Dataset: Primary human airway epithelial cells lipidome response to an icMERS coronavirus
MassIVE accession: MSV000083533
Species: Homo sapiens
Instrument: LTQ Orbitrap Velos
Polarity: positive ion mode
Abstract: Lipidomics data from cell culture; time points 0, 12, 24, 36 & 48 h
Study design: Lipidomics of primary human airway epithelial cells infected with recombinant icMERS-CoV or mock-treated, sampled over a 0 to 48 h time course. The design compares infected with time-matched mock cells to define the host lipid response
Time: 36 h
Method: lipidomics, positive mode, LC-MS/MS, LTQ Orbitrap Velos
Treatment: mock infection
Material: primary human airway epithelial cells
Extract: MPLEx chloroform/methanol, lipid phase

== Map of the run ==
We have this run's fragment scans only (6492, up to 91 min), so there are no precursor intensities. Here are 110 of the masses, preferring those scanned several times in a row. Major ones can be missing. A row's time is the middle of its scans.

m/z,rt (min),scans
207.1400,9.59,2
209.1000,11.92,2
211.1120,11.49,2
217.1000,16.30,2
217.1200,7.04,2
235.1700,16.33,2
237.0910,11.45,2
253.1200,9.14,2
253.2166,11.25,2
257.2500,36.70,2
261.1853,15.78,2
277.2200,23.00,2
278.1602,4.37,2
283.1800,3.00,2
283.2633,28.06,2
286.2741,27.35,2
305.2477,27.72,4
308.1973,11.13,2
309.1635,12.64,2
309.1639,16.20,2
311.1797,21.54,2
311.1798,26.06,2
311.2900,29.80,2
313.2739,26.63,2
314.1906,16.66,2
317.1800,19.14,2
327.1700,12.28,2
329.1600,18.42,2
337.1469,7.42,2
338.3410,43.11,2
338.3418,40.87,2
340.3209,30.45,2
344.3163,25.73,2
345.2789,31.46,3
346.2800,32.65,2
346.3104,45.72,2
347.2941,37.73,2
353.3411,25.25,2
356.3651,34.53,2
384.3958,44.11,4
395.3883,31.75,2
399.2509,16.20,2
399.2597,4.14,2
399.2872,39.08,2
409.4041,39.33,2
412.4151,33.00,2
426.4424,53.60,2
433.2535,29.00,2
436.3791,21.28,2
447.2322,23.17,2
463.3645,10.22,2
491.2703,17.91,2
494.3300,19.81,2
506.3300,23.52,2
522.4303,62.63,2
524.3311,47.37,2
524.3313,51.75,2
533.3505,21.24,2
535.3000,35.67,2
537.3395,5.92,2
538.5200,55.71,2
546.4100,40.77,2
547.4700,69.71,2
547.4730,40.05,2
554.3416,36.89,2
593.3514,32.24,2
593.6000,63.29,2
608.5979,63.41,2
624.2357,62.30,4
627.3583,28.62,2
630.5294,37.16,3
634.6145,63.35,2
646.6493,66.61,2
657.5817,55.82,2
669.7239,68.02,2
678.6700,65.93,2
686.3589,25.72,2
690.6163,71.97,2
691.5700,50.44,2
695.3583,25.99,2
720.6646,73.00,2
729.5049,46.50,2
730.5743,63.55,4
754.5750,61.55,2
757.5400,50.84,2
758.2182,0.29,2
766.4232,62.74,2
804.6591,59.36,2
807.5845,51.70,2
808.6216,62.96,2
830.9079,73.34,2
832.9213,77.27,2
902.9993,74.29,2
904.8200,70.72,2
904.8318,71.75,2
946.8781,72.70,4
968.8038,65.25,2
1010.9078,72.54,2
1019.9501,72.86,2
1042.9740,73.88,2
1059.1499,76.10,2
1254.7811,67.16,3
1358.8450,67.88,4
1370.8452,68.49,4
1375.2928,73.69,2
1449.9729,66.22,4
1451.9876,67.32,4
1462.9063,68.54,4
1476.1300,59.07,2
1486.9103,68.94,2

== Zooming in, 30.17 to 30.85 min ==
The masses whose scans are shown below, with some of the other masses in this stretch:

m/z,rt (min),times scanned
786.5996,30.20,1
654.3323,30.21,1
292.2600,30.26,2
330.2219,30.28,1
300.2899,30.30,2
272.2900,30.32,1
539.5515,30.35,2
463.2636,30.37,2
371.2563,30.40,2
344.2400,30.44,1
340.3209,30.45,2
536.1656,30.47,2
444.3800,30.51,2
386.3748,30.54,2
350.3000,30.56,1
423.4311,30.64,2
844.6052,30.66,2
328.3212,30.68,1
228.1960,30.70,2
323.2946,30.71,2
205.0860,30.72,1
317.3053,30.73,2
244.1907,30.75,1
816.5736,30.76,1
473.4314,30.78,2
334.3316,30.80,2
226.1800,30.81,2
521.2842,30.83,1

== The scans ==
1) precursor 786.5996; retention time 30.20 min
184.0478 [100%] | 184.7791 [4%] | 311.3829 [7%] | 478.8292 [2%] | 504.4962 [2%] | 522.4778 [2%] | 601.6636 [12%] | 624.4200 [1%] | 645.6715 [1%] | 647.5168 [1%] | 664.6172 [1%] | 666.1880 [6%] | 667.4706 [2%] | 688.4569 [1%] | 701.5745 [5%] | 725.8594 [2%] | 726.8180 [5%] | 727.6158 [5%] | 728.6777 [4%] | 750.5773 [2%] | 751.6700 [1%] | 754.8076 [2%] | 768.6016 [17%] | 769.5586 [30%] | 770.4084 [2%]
Best ion formula, uncertain: C44H85NO8P+.

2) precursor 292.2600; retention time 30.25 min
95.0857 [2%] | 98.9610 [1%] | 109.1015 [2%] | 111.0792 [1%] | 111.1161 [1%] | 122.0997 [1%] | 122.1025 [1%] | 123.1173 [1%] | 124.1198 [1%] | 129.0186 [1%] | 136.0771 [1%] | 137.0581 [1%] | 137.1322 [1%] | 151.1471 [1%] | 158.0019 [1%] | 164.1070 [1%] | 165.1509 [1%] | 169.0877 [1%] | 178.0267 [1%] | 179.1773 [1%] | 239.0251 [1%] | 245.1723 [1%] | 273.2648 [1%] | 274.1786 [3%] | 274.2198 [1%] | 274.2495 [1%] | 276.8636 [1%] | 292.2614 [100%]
Losses from the precursor: H2O to 274.2495.

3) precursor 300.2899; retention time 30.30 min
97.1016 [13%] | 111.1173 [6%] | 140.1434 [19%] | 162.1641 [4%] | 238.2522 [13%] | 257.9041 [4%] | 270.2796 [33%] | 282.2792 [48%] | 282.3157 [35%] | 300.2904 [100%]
Assigned ions: 282.2792 C18H36NO+, 270.2796 C17H36NO+. Ion C18H38NO2+, likely [M+H]+ of C18H37NO2; structure open.

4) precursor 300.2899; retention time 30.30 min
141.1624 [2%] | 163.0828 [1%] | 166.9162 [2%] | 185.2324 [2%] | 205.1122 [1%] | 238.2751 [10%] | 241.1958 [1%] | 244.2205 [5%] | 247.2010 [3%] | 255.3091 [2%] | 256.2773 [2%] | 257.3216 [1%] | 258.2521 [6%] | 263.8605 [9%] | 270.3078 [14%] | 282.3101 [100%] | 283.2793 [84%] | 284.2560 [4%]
Composition C18H38NO2+; not identified further. Some main peaks are unassigned, so the spectrum may be mixed.

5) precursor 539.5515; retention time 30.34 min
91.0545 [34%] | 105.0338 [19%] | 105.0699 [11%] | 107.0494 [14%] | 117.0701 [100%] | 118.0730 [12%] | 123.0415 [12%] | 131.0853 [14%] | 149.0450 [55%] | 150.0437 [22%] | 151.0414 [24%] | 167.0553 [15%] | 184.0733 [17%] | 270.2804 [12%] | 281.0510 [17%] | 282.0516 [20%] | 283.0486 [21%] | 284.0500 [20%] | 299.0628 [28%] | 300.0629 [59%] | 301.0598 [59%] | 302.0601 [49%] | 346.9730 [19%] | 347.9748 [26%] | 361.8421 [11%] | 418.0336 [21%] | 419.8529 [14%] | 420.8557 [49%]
Fragments with one fitting formula: 131.0853 C10H11+, 117.0701 C9H9+, 107.0494 C7H7O+, 105.0699 C8H9+, 91.0545 C7H7+.

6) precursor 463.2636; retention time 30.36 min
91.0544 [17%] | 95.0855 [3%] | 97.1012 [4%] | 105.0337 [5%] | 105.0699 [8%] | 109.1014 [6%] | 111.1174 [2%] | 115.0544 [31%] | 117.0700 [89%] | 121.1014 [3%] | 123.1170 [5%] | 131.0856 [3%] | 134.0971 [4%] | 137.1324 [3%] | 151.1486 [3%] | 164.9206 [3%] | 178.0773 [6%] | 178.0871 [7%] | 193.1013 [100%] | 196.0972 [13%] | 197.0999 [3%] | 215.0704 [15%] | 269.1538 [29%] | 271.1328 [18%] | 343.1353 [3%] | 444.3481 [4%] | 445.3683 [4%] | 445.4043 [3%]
Formula candidates: C25H39N2O4S+ 0.13; C21H39N2O9+ 0.08. Fragments with one fitting formula: 117.0700 C9H9+, 115.0544 C9H7+, 109.1014 C8H13+, 105.0699 C8H9+, 91.0544 C7H7+.

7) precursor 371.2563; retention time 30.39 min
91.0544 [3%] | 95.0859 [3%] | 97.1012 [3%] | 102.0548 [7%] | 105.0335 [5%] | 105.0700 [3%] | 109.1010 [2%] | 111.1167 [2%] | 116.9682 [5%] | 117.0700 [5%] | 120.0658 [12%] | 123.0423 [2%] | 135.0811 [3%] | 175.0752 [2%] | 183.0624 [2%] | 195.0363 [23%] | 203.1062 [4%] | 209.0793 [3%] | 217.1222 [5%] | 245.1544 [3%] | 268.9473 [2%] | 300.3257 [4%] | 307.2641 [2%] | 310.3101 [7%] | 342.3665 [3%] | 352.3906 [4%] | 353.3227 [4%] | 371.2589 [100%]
Fragments: 217.1222 C14H17O2+, 203.1062 C13H15O2+, 117.0700 C9H9+, 105.0335 C7H5O+. Best ion formula, uncertain: C24H35O3+.

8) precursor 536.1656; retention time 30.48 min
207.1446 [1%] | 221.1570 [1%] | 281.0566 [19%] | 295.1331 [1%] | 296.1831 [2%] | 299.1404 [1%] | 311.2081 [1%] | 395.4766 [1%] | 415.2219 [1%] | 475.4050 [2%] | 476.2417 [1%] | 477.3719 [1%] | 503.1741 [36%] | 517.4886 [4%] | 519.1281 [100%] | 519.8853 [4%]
Reads as siloxane background ion. A better scan would help confirm this.

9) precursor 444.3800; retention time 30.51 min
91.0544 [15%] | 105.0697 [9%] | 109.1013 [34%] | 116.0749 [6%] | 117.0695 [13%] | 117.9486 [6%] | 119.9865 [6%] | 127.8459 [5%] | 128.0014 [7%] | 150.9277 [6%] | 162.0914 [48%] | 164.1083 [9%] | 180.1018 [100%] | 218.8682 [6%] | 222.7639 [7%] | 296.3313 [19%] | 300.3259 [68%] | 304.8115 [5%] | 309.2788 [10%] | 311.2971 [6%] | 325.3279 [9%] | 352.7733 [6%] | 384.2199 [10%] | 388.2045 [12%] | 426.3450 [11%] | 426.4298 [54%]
Fragments with one fitting formula: 117.0695 C9H9+, 109.1013 C8H13+, 105.0697 C8H9+, 91.0544 C7H7+.

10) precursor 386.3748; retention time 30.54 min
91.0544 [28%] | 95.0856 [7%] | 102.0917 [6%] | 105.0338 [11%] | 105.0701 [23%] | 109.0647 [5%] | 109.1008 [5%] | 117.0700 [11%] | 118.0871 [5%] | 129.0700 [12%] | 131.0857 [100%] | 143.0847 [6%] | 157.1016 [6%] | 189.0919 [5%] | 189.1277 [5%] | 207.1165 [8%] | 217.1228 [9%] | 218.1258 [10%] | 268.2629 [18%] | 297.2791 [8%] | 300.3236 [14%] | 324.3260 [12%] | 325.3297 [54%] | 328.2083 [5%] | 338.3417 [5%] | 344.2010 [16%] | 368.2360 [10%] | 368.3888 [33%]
Fragments with one fitting formula: 131.0857 C10H11+, 129.0700 C10H9+, 117.0700 C9H9+, 105.0701 C8H9+, 91.0544 C7H7+.

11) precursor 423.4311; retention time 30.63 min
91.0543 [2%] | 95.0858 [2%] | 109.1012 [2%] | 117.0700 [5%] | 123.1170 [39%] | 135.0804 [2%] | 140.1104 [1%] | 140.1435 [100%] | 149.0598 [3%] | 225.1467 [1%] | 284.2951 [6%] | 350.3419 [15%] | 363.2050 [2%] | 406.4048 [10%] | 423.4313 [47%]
Fragment formulas: 350.3419 C23H44NO+, 140.1435 C9H18N+, 123.1170 C9H15+. Tentatively N-(2,2,6,6-tetramethylpiperidin-4-yl)octadecanamide, CCCCCCCCCCCCCCCCCC(=O)NC1CC(C)(C)NC(C)(C)C1 or a related isomer (C27H54N2O, [M+H]+). Likely class: Fatty Acyls.

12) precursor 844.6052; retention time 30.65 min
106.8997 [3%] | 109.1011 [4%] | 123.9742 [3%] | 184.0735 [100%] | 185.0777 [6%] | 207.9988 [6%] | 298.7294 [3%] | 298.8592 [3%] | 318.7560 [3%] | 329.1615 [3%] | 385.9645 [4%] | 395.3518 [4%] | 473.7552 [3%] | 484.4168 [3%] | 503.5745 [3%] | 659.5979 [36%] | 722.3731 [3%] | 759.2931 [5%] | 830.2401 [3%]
phosphatidylserine; PS 40:2; C46H86NO10P; [M+H]+.

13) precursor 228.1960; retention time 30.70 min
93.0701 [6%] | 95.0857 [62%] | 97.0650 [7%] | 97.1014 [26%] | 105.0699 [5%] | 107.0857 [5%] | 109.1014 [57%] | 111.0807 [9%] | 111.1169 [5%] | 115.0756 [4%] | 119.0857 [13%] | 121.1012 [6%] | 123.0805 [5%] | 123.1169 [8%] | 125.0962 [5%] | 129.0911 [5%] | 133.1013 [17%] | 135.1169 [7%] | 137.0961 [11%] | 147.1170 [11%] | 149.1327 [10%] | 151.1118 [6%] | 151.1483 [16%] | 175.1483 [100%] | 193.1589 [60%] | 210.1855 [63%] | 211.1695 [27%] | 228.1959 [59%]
Fragments: 210.1855 C13H24NO+, 175.1483 C13H19+, 95.0857 C7H11+. Composition C13H26NO2+; not identified further.

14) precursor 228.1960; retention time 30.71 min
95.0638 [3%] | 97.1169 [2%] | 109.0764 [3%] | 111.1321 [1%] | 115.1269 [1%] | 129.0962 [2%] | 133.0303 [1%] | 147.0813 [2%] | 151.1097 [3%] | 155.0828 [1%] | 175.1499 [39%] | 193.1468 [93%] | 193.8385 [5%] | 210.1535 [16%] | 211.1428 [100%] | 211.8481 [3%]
Best ion formula, uncertain: C13H26NO2+. Some main peaks are unassigned, so the spectrum may be mixed.

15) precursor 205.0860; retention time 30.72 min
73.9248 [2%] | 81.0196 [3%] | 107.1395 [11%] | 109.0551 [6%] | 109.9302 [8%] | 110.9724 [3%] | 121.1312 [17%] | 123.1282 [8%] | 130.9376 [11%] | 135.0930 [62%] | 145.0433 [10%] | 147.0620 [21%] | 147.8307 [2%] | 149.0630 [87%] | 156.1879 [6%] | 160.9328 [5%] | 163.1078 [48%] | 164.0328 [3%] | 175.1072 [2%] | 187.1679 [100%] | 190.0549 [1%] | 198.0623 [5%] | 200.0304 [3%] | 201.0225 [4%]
Composition C12H13O3+; not identified further. A better scan would help confirm this. Some main peaks are unassigned, so the spectrum may be mixed.

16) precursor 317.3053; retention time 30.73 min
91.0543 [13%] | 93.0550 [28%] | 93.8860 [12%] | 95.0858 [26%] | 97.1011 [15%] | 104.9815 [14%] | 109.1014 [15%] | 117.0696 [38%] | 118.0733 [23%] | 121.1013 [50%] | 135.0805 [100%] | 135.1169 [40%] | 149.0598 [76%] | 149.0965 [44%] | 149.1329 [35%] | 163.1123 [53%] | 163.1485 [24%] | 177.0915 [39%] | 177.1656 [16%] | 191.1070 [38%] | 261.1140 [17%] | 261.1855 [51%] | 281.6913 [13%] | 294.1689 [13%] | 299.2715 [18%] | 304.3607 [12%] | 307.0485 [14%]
Best ion formula, uncertain: C19H41O3+. A better scan would help confirm this.

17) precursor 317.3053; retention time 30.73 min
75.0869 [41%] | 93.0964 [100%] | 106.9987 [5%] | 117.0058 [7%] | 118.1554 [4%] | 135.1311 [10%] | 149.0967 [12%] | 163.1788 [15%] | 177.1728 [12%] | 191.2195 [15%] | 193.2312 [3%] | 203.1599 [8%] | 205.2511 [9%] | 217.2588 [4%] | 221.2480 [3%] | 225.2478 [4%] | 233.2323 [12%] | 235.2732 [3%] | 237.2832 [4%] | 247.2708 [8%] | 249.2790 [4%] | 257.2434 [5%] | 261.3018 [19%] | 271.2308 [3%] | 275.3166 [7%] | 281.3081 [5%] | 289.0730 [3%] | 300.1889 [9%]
Best ion formula, uncertain: C19H41O3+. A better scan would help confirm this.

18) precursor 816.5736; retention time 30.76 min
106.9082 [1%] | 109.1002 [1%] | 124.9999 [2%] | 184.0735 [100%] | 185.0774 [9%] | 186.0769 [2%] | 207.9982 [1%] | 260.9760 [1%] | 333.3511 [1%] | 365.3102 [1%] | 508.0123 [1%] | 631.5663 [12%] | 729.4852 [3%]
Assigned ions: 631.5663 C41H75O4+, 184.0735 C5H15NO4P+. Lipid PS 38:2 (C44H82NO10P, [M+H]+); chains and positions are not fixed.

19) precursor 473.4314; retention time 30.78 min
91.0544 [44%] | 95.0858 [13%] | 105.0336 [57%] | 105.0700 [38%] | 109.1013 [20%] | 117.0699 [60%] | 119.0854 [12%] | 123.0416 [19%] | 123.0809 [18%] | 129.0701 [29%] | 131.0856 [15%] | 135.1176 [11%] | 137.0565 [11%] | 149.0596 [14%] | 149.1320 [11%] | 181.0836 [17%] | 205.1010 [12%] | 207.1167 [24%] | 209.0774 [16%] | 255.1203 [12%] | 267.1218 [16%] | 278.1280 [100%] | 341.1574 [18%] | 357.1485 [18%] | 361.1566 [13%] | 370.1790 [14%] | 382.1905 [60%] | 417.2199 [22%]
Fragments with one fitting formula: 129.0701 C10H9+, 117.0699 C9H9+, 109.1013 C8H13+, 105.0700 C8H9+, 91.0544 C7H7+.

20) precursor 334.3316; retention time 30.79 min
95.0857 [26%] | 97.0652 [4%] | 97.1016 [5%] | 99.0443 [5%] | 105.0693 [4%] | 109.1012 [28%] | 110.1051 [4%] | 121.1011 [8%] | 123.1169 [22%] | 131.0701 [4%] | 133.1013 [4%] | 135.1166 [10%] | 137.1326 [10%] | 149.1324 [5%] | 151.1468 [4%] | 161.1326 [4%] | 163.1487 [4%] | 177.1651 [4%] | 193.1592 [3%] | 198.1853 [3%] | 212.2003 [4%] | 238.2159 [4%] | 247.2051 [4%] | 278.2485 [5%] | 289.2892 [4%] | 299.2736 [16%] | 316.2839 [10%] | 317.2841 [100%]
Fragments with one fitting formula: 123.1169 C9H15+, 121.1011 C9H13+, 109.1012 C8H13+, 95.0857 C7H11+.

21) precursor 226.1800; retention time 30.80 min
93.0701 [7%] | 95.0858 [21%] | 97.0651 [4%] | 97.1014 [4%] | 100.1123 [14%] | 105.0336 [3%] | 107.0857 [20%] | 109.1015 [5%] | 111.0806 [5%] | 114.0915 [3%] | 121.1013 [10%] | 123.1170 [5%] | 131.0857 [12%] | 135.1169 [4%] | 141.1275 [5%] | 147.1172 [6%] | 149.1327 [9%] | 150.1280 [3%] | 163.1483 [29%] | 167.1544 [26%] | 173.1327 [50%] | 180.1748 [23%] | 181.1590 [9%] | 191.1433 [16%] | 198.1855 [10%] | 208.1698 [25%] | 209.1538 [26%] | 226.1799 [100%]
Assigned product ions: 209.1538 C13H21O2+, 173.1327 C13H17+, 163.1483 C12H19+. Composition C13H24NO2+; not identified further.

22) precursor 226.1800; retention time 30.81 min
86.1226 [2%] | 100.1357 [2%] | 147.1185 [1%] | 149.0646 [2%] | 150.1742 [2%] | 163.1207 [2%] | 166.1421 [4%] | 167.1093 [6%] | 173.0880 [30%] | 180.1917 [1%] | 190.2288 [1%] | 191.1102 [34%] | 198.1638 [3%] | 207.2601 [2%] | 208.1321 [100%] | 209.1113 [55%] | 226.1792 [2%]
Composition C13H24NO2+; not identified further. A better scan would help confirm this. Some main peaks are unassigned, so the spectrum may be mixed.

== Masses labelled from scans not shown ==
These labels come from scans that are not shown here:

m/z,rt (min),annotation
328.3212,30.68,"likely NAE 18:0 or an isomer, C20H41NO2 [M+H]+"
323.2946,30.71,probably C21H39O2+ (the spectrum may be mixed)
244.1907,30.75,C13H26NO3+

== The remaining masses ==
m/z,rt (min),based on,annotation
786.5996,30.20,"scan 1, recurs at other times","tentatively C44H85NO8P+ (perhaps background, or a peak's tail)"
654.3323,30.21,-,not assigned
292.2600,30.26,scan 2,not assigned
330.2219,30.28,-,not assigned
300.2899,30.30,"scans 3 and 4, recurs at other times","probably C18H37NO2 [M+H]+ (perhaps background, or a peak's tail)"
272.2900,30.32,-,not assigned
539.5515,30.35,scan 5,not assigned
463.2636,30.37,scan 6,not assigned
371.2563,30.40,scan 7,tentatively C24H35O3+
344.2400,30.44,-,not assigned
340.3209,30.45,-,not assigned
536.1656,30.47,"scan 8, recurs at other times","probably a siloxane background ion (perhaps background, or a peak's tail)"
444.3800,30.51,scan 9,not assigned
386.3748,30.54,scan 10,not assigned
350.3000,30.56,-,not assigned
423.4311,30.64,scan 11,"tentatively N-(2,2,6,6-tetramethylpiperidin-4-yl)octadecanamide or an isomer, C27H54N2O [M+H]+, usually a lab contaminant"
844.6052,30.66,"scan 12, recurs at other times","PS 40:2, C46H86NO10P [M+H]+ (perhaps background, or a peak's tail)"
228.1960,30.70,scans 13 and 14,C13H26NO2+
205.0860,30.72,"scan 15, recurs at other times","probably C12H13O3+ (the spectrum may be mixed) (perhaps background, or a peak's tail)"
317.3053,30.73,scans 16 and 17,tentatively C19H41O3+
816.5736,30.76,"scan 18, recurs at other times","PS 38:2, C44H82NO10P [M+H]+ (perhaps background, or a peak's tail)"
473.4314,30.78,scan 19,not assigned
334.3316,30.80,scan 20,not assigned
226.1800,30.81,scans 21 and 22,C13H24NO2+
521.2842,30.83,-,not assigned